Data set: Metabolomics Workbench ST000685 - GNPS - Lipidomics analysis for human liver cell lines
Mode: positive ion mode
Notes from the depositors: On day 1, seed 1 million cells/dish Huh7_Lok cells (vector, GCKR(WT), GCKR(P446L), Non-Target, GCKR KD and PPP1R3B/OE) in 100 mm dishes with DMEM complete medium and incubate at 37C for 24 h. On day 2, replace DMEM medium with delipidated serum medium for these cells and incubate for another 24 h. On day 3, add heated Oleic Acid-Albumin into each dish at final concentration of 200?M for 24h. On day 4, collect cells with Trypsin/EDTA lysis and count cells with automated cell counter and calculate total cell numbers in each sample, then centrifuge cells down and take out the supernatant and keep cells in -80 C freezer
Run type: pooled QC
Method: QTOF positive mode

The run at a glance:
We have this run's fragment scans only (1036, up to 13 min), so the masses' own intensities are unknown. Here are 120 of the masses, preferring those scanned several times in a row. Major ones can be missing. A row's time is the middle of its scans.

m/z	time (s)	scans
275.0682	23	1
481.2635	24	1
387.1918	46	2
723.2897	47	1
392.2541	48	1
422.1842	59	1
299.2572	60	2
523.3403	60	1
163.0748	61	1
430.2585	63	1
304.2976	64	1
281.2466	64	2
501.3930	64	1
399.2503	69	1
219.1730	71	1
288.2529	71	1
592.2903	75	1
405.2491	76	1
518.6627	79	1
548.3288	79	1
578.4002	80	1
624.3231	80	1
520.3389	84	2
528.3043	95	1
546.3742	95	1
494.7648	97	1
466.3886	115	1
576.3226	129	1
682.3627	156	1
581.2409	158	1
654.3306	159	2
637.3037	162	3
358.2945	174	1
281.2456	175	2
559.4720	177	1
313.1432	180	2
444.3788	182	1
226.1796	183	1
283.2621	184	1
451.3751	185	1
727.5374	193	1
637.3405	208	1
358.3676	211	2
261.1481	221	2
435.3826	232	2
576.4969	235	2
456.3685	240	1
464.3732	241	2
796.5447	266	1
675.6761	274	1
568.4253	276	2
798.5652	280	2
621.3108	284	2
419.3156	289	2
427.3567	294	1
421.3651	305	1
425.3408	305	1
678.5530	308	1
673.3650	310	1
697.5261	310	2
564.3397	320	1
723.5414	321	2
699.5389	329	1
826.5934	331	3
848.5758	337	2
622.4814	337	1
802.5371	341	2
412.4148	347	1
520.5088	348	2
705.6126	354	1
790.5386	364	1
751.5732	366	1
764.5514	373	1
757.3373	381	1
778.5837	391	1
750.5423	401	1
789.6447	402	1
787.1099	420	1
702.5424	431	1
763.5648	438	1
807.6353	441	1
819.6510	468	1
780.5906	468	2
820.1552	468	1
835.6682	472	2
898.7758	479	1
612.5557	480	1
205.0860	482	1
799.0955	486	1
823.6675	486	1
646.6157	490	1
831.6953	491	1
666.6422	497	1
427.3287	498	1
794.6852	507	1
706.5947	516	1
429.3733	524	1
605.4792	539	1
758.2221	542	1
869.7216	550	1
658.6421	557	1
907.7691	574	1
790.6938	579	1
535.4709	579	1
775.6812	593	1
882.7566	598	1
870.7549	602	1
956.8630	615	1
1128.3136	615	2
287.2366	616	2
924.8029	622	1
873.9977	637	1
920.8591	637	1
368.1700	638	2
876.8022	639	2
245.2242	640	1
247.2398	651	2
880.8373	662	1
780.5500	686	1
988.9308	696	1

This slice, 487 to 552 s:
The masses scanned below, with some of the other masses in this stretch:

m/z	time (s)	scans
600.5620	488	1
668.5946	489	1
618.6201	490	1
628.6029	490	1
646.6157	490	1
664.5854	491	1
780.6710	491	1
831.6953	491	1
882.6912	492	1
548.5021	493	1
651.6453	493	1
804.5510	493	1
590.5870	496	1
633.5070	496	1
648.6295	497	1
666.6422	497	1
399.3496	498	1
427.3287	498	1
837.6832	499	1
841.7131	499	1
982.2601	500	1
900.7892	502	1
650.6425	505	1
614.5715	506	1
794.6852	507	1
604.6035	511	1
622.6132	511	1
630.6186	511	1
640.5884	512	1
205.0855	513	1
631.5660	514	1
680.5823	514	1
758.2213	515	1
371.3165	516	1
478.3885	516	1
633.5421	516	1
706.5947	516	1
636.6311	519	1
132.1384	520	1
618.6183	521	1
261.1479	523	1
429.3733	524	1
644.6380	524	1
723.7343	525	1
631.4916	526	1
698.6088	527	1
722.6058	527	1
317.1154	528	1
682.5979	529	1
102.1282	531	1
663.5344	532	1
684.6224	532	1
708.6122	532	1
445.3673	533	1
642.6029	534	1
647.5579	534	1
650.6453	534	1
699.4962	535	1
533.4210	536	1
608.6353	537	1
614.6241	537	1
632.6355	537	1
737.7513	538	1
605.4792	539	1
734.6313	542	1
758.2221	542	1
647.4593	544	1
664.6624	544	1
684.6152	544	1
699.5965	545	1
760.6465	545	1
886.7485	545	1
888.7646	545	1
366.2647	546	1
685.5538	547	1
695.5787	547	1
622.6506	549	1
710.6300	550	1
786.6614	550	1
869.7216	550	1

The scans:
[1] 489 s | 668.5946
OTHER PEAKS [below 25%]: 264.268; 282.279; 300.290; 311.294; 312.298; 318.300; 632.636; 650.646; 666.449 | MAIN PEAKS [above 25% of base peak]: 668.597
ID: Ion formula C42H79NNaO3+; adduct and structure open. This ion alone may not settle the call.

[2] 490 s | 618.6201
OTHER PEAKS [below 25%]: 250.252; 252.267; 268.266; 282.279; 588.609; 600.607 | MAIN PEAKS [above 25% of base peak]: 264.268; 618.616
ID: Lipid: Cer 18:1;O2/23:0 (C41H81NO3, [M+H-H2O]+).
Peak formulas, by exact mass: 618.616 C41H80NO2+ precursor; 600.607 C41H78NO+ (loss of H2O); 588.609 C40H78NO+ (loss of CH2O); 282.279 C18H36NO+; 264.268 C18H34N+; 252.267 C17H34N+; 250.252 C17H32N+

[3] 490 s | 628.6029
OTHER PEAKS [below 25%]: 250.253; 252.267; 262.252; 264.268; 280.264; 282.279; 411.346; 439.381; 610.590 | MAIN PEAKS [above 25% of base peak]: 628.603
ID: Ion formula C42H78NO2+; adduct and structure open.
Peak formulas, by exact mass: 628.603 C42H78NO2+ precursor; 610.590 C42H76NO+ (loss of H2O); 282.279 C18H36NO+; 280.264 C18H34NO+; 264.268 C18H34N+; 262.252 C18H32N+; 252.267 C17H34N+; 250.253 C17H32N+

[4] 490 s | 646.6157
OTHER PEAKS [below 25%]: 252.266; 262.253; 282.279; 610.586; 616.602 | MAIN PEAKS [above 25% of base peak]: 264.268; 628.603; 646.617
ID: [M+H]+ of Cer 18:1;O2/24:2, C42H79NO3 (rule-based lipid annotation).
Peak formulas, by exact mass: 646.617 C42H80NO3+ precursor; 628.603 C42H78NO2+ (loss of H2O); 616.602 C41H78NO2+ (loss of CH2O); 282.279 C18H36NO+; 264.268 C18H34N+; 262.253 C18H32N+

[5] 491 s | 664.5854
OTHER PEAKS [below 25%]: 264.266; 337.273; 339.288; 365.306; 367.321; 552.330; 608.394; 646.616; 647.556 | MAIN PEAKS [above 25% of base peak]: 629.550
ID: Ion C41H78NO5+, likely [M+NH4]+ of C41H74O5; structure open. This scan alone may not settle the call.
Peak formulas, by exact mass: 647.556 C41H75O5+ (loss of NH3); 629.550 C41H73O4+ (loss of H2O + NH3); 367.321 C23H43O3+; 339.288 C21H39O3+; 337.273 C21H37O3+

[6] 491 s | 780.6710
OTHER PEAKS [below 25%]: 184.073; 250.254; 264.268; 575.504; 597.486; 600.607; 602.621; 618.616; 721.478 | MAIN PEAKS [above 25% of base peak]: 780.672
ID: Ion formula probably C47H90NO7+.

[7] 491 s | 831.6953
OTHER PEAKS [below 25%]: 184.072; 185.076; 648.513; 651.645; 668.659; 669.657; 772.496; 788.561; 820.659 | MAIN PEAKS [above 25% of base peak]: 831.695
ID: A weak lead: SM 42:0;O4, C47H97N2O8P, [M+H-H2O]+.
Peak formulas, by exact mass: 831.695 C47H96N2O7P+ precursor; 651.645 C46H83O+; 184.072 C5H15NO4P+

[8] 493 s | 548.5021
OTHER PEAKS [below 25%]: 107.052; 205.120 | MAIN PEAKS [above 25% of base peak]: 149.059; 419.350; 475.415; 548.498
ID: [M+NH4]+ of C35H62O3; probably Irganox 1076, CCCCCCCCCCCCCCCCCCOC(=O)CCc1cc(C(C)(C)C)c(O)c(C(C)(C)C)c1 or a near isomer.
Peak formulas, by exact mass: 548.498 C35H66NO3+ precursor; 475.415 C31H55O3+ (loss of C4H11N); 419.350 C27H47O3+; 149.059 C9H9O2+

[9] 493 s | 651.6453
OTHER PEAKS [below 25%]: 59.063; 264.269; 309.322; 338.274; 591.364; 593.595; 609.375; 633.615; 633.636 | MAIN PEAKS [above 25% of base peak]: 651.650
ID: Precursor loses H2O to 633.636.

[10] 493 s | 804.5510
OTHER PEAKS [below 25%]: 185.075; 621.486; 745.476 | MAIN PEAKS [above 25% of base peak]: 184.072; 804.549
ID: Ion formula probably C44H80NNaO8P+. This scan alone may not settle the call.
Peak formulas, by exact mass: 804.549 C44H80NNaO8P+ precursor; 745.476 C41H71NaO8P+ (loss of C3H9N)

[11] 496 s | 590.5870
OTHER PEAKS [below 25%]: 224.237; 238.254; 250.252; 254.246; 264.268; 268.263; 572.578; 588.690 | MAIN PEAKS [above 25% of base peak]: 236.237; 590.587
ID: Ion formula C39H76NO2+; adduct and structure open. Likely class: Sphingolipids.
Peak formulas, by exact mass: 590.587 C39H76NO2+ precursor; 572.578 C39H74NO+ (loss of H2O); 268.263 C17H34NO+; 264.268 C18H34N+; 254.246 C16H32NO+; 250.252 C17H32N+; 236.237 C16H30N+; 224.237 C15H30N+

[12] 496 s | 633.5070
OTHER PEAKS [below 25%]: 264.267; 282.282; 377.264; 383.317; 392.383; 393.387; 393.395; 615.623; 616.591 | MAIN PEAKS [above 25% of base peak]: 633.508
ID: Ion formula probably C37H70NaO6+. This ion alone may not settle the call.

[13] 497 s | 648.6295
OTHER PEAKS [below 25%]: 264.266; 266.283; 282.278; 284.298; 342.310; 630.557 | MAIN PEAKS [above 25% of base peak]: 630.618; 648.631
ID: A weak lead: Cer 42:2;O2, C42H81NO3, [M+H]+.
Peak formulas, by exact mass: 648.631 C42H82NO3+ precursor; 630.618 C42H80NO2+ (loss of H2O); 282.278 C18H36NO+; 266.283 C18H36N+

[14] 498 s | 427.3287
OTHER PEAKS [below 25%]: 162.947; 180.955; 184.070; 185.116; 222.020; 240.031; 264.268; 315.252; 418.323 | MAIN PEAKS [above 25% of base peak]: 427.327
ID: Unknown.

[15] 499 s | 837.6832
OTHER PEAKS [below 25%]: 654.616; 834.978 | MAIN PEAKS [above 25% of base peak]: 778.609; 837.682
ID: [M+Na]+ of SM 42:1;O2, C47H95N2O6P.
Peak formulas, by exact mass: 837.682 C47H95N2NaO6P+ precursor; 778.609 C44H86NNaO6P+ (loss of C3H9N)

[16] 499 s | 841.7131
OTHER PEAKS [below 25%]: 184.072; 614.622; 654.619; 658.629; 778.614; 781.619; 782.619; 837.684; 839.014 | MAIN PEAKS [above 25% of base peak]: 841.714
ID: [M+H]+ of SM 44:2;O2, C49H97N2O6P (rule-based lipid annotation).
Peak formulas, by exact mass: 841.714 C49H98N2O6P+ precursor; 614.622 C42H80NO+; 184.072 C5H15NO4P+

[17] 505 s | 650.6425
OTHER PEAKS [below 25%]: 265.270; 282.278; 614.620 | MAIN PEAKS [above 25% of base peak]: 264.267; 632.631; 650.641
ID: Level 3: Cer 18:1;O2/24:0 | C42H83NO3 | [M+H]+.
Peak formulas, by exact mass: 650.641 C42H84NO3+ precursor; 632.631 C42H82NO2+ (loss of H2O); 614.620 C42H80NO+ (loss of 2 H2O); 282.278 C18H36NO+; 264.267 C18H34N+

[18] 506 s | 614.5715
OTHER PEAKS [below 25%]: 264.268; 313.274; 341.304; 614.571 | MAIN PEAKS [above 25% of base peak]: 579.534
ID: Ion formula probably C37H76NO5+.
Peak formulas, by exact mass: 614.571 C37H76NO5+ precursor; 579.534 C37H71O4+ (loss of H2O + NH3); 341.304 C21H41O3+; 313.274 C19H37O3+; 264.268 C18H34N+

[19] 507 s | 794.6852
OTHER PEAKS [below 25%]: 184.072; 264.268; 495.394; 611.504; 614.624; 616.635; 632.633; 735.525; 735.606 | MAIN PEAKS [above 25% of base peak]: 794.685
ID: Precursor loses C6H10O5 to 632.633, C6H12O6 to 614.624.

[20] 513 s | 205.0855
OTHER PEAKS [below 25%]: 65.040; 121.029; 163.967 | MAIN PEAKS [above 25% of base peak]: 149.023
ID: [M+H-H2O]+ of C12H14O4; probably Monobutyl phthalate, CCCCOC(=O)c1ccccc1C(=O)O or a near isomer.
Peak formulas, by exact mass: 149.023 C8H5O3+ (loss of C4H8); 121.029 C7H5O2+ (loss of C5H8O)
Candidates for C12H14O4 [M+H-H2O]+, with the chance of each: Monobutyl phthalate, CCCCOC(=O)c1ccccc1C(=O)O (0.39); none of these (0.61)

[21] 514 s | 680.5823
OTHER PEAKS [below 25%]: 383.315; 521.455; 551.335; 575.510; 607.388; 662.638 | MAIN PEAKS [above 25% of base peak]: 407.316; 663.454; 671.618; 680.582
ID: Ion formula C41H78NO6+; adduct and structure open.

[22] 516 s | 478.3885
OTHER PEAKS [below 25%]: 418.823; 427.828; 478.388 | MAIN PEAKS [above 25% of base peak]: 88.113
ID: Ion formula probably C29H52NO4+. This scan alone may not settle the call.
Peak formulas, by exact mass: 478.388 C29H52NO4+ precursor; 88.113 C5H14N+

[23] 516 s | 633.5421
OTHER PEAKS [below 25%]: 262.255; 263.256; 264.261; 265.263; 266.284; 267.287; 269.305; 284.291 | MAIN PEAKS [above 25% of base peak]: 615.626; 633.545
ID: Ion formula probably C38H74NaO5+. This ion alone may not settle the call.

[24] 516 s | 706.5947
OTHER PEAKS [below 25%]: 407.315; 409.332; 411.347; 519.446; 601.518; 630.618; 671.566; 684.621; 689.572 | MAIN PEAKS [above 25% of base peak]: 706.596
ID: Ion formula probably C43H80NO6+.
Peak formulas, by exact mass: 706.596 C43H80NO6+ precursor; 689.572 C43H77O6+ (loss of NH3); 601.518 C39H69O4+; 411.347 C25H47O4+; 409.332 C25H45O4+; 407.315 C25H43O4+

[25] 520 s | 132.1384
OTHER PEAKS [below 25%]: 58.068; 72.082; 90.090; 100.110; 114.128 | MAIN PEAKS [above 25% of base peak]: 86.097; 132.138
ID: Ion formula C7H18NO+; adduct and structure open. This scan alone may not settle the call.

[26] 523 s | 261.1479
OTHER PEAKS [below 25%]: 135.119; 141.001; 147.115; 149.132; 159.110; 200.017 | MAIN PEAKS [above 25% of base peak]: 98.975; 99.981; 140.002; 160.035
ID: By mass alone: 149.132 C11H17+.

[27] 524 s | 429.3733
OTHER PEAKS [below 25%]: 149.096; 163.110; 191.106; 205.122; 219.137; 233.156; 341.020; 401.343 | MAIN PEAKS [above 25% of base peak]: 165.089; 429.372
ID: Ion formula C29H49O2+; adduct and structure open. This scan alone may not settle the call.

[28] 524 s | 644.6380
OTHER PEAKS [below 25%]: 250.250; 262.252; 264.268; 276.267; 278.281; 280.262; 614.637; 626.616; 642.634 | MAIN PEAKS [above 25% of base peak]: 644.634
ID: A weak lead: Cer 43:2;O2, C43H83NO3, [M+H-H2O]+.
Peak formulas, by exact mass: 644.634 C43H82NO2+ precursor; 280.262 C18H34NO+; 276.267 C19H34N+; 264.268 C18H34N+; 262.252 C18H32N+

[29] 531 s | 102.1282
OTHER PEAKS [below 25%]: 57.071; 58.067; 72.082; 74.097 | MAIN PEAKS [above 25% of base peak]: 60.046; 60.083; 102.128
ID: Ion formula probably C6H16N+.

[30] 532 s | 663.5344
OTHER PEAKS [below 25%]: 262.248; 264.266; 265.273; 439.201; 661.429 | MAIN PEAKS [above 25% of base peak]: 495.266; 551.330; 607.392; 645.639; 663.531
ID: Ion formula C39H76KO5+; adduct and structure open. This ion alone may not settle the call.

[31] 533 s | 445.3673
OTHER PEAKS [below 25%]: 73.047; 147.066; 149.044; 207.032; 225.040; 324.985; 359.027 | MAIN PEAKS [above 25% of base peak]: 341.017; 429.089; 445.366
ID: Likely siloxane background ion.

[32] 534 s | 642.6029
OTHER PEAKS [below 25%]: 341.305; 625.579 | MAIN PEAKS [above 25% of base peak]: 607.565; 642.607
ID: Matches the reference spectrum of DG 18:0_18:0: C39H76O5, ion [M+NH4]+. The spectrum gives chain length, not branching or attachment site.
Peak formulas, by exact mass: 642.607 C39H80NO5+ precursor; 607.565 C39H75O4+ (loss of H2O + NH3); 341.305 C21H41O3+

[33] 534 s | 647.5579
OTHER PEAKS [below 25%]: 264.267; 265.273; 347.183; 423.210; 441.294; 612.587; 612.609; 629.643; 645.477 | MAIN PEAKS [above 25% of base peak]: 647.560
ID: Comes out with scan 32, and the two masses fit one molecule, C39H76O5, as [M+NH4]+ there and [M+Na]+ here. So this ion is probably C39H76NaO5+.

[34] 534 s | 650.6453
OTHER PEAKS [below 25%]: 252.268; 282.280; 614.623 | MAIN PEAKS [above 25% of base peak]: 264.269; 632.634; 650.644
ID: Fragments are those of a ceramide. Mass fits Cer 18:1;O2/24:0, C42H83NO3, as [M+H]+.
Peak formulas, by exact mass: 650.644 C42H84NO3+ precursor; 632.634 C42H82NO2+ (loss of H2O); 614.623 C42H80NO+ (loss of 2 H2O); 282.280 C18H36NO+; 264.269 C18H34N+; 252.268 C17H34N+

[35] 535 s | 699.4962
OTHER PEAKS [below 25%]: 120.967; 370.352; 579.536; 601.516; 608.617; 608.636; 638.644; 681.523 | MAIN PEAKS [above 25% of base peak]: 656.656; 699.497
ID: Ion formula probably C37H73NaO8P+. This scan alone may not settle the call.

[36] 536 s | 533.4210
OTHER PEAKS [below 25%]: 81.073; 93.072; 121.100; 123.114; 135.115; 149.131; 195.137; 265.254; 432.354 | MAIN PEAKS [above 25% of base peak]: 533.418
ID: No annotation.

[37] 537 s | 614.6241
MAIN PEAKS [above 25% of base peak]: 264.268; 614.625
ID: Comes out with scan 34, and the two masses fit one molecule, C42H83NO3, as [M+H]+ there and [M+H-2H2O]+ here. That would make the ion C42H80NO+.
Peak formulas, by exact mass: 614.625 C42H80NO+ precursor; 264.268 C18H34N+

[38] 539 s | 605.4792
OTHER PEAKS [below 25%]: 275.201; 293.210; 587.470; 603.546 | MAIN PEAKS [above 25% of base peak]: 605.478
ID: Ion formula probably C37H65O6+.
Peak formulas, by exact mass: 605.478 C37H65O6+ precursor; 293.210 C18H29O3+; 275.201 C18H27O2+

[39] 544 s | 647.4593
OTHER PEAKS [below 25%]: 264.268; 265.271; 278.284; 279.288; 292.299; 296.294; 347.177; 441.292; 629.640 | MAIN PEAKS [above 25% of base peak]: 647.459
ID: Ion formula probably C42H64O3P+. The call may need more than this one scan.

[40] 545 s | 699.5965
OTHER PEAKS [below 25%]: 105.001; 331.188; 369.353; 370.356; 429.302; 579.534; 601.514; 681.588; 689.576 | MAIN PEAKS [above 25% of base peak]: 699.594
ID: Likely inorganic or metal-containing ion.

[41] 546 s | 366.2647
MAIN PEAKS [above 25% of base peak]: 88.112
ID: Ion formula probably C21H36NO4+.
Peak formulas, by exact mass: 88.112 C5H14N+
Candidates for C21H32O4 [M+NH4]+, with the chance of each: CC(=O)C1(O)CCC2C3CCC4CC(O)CCC4(C)C3C(=O)CC21C (0.10); none of these (0.90)

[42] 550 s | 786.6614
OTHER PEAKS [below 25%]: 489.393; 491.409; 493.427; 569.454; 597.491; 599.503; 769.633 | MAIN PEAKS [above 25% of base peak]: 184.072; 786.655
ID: Level 3: TG 46:5 | C49H84O6 | [M+NH4]+.
Peak formulas, by exact mass: 786.655 C49H88NO6+ precursor; 769.633 C49H85O6+ (loss of NH3); 599.503 C39H67O4+; 569.454 C37H61O4+; 491.409 C31H55O4+; 489.393 C31H53O4+

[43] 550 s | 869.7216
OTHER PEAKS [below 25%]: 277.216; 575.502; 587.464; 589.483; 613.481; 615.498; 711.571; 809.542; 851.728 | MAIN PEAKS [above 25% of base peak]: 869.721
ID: Ion formula probably C55H97O7+.
Peak formulas, by exact mass: 869.721 C55H97O7+ precursor; 615.498 C39H67O5+; 613.481 C39H65O5+; 589.483 C37H65O5+; 587.464 C37H63O5+; 575.502 C37H67O4+; 277.216 C18H29O2+

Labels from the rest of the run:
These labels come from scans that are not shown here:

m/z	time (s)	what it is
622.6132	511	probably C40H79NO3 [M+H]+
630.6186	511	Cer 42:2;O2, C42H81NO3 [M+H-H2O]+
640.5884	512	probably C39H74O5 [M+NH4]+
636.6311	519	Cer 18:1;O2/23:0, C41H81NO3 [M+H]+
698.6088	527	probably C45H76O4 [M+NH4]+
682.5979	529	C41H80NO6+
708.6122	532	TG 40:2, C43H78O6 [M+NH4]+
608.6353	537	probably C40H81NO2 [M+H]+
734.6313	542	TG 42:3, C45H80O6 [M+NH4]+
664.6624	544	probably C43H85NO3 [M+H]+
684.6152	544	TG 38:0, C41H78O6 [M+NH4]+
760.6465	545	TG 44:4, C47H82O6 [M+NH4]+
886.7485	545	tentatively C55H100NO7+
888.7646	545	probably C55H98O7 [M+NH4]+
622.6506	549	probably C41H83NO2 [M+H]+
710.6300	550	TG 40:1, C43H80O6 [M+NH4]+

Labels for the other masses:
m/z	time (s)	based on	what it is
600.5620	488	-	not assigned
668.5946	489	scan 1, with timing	probably [M+Na]+ of the molecule that gives 646.6157 (Cer 18:1;O2/24:2)
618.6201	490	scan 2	Cer 18:1;O2/23:0, C41H81NO3 [M+H-H2O]+
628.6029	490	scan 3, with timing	probably [M+H-H2O]+ of the molecule that gives 646.6157 (Cer 18:1;O2/24:2)
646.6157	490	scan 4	Cer 18:1;O2/24:2, C42H79NO3 [M+H]+
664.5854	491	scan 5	probably C41H74O5 [M+NH4]+
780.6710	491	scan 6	tentatively C47H90NO7+
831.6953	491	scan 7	tentatively SM 42:0;O4, C47H97N2O8P [M+H-H2O]+
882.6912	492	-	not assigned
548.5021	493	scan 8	likely Irganox 1076 or an isomer, C35H62O3 [M+NH4]+, usually a lab contaminant
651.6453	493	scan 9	not assigned
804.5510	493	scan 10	tentatively C44H80NNaO8P+
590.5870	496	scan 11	C39H76NO2+
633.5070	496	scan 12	tentatively C37H70NaO6+
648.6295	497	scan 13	tentatively Cer 42:2;O2, C42H81NO3 [M+H]+
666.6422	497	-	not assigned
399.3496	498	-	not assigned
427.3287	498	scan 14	not assigned
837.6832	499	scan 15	SM 42:1;O2, C47H95N2O6P [M+Na]+
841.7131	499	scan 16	SM 44:2;O2, C49H97N2O6P [M+H]+
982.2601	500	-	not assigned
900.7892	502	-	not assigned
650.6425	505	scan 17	Cer 18:1;O2/24:0, C42H83NO3 [M+H]+
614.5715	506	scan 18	tentatively C37H76NO5+
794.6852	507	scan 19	not assigned
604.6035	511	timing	probably [M+H-H2O]+ of the molecule that gives 622.6132 (C40H79NO3)
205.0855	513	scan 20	likely Monobutyl phthalate or an isomer, C12H14O4 [M+H-H2O]+, usually a lab contaminant
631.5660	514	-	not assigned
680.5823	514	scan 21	probably C41H78NO6+
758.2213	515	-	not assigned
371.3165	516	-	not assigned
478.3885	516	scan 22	tentatively C29H52NO4+
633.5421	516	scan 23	tentatively C38H74NaO5+
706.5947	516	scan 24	tentatively C43H80NO6+
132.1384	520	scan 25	probably C7H18NO+
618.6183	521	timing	probably [M+H-H2O]+ of the molecule that gives 636.6311 (Cer 18:1;O2/23:0)
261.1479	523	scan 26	not assigned
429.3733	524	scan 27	probably C29H49O2+
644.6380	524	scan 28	tentatively Cer 43:2;O2, C43H83NO3 [M+H-H2O]+
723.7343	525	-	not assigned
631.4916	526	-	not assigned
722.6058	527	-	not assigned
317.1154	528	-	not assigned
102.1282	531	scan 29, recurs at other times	tentatively C6H16N+ (perhaps background, or a peak's tail)
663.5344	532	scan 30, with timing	probably [M+K]+ of the molecule that gives 642.6029 (putatively DG 18:0_18:0)
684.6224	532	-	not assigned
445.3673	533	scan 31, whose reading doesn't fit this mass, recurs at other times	not assigned (perhaps background, or a peak's tail)
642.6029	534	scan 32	putatively DG 18:0_18:0, C39H76O5 [M+NH4]+
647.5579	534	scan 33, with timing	probably [M+Na]+ of the molecule that gives 642.6029 (putatively DG 18:0_18:0)
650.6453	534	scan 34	Cer 18:1;O2/24:0, C42H83NO3 [M+H]+
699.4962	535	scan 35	tentatively C37H73NaO8P+
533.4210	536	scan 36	not assigned
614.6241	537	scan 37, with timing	probably [M+H-2H2O]+ of the molecule that gives 650.6453 (Cer 18:1;O2/24:0)
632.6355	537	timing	probably [M+H-H2O]+ of the molecule that gives 650.6453 (Cer 18:1;O2/24:0)
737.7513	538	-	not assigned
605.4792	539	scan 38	tentatively C37H65O6+
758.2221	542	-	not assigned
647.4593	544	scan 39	tentatively C42H64O3P+
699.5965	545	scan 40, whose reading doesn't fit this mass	not assigned
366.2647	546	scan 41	tentatively C21H36NO4+
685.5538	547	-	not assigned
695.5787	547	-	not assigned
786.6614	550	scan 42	TG 46:5, C49H84O6 [M+NH4]+
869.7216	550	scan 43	tentatively C55H97O7+

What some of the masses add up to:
- At 490 s, 3 masses probably come from one molecule, Cer 18:1;O2/24:2 (C42H79NO3): 646.6157 [M+H]+, 668.5946 [M+Na]+ and 628.6029 [M+H-H2O]+.
- At 511 s, 2 masses probably come from one molecule, C40H79NO3: 622.6132 [M+H]+ and 604.6035 [M+H-H2O]+.
- At 519 s, 2 masses probably come from one molecule, Cer 18:1;O2/23:0 (C41H81NO3): 636.6311 [M+H]+ and 618.6183 [M+H-H2O]+.
- At 534 s, 3 masses probably come from one molecule, putatively DG 18:0_18:0 (C39H76O5): 642.6029 [M+NH4]+, 647.5579 [M+Na]+ and 663.5344 [M+K]+.
- At 534 s, 3 masses probably come from one molecule, Cer 18:1;O2/24:0 (C42H83NO3): 650.6453 [M+H]+, 632.6355 [M+H-H2O]+ and 614.6241 [M+H-2H2O]+.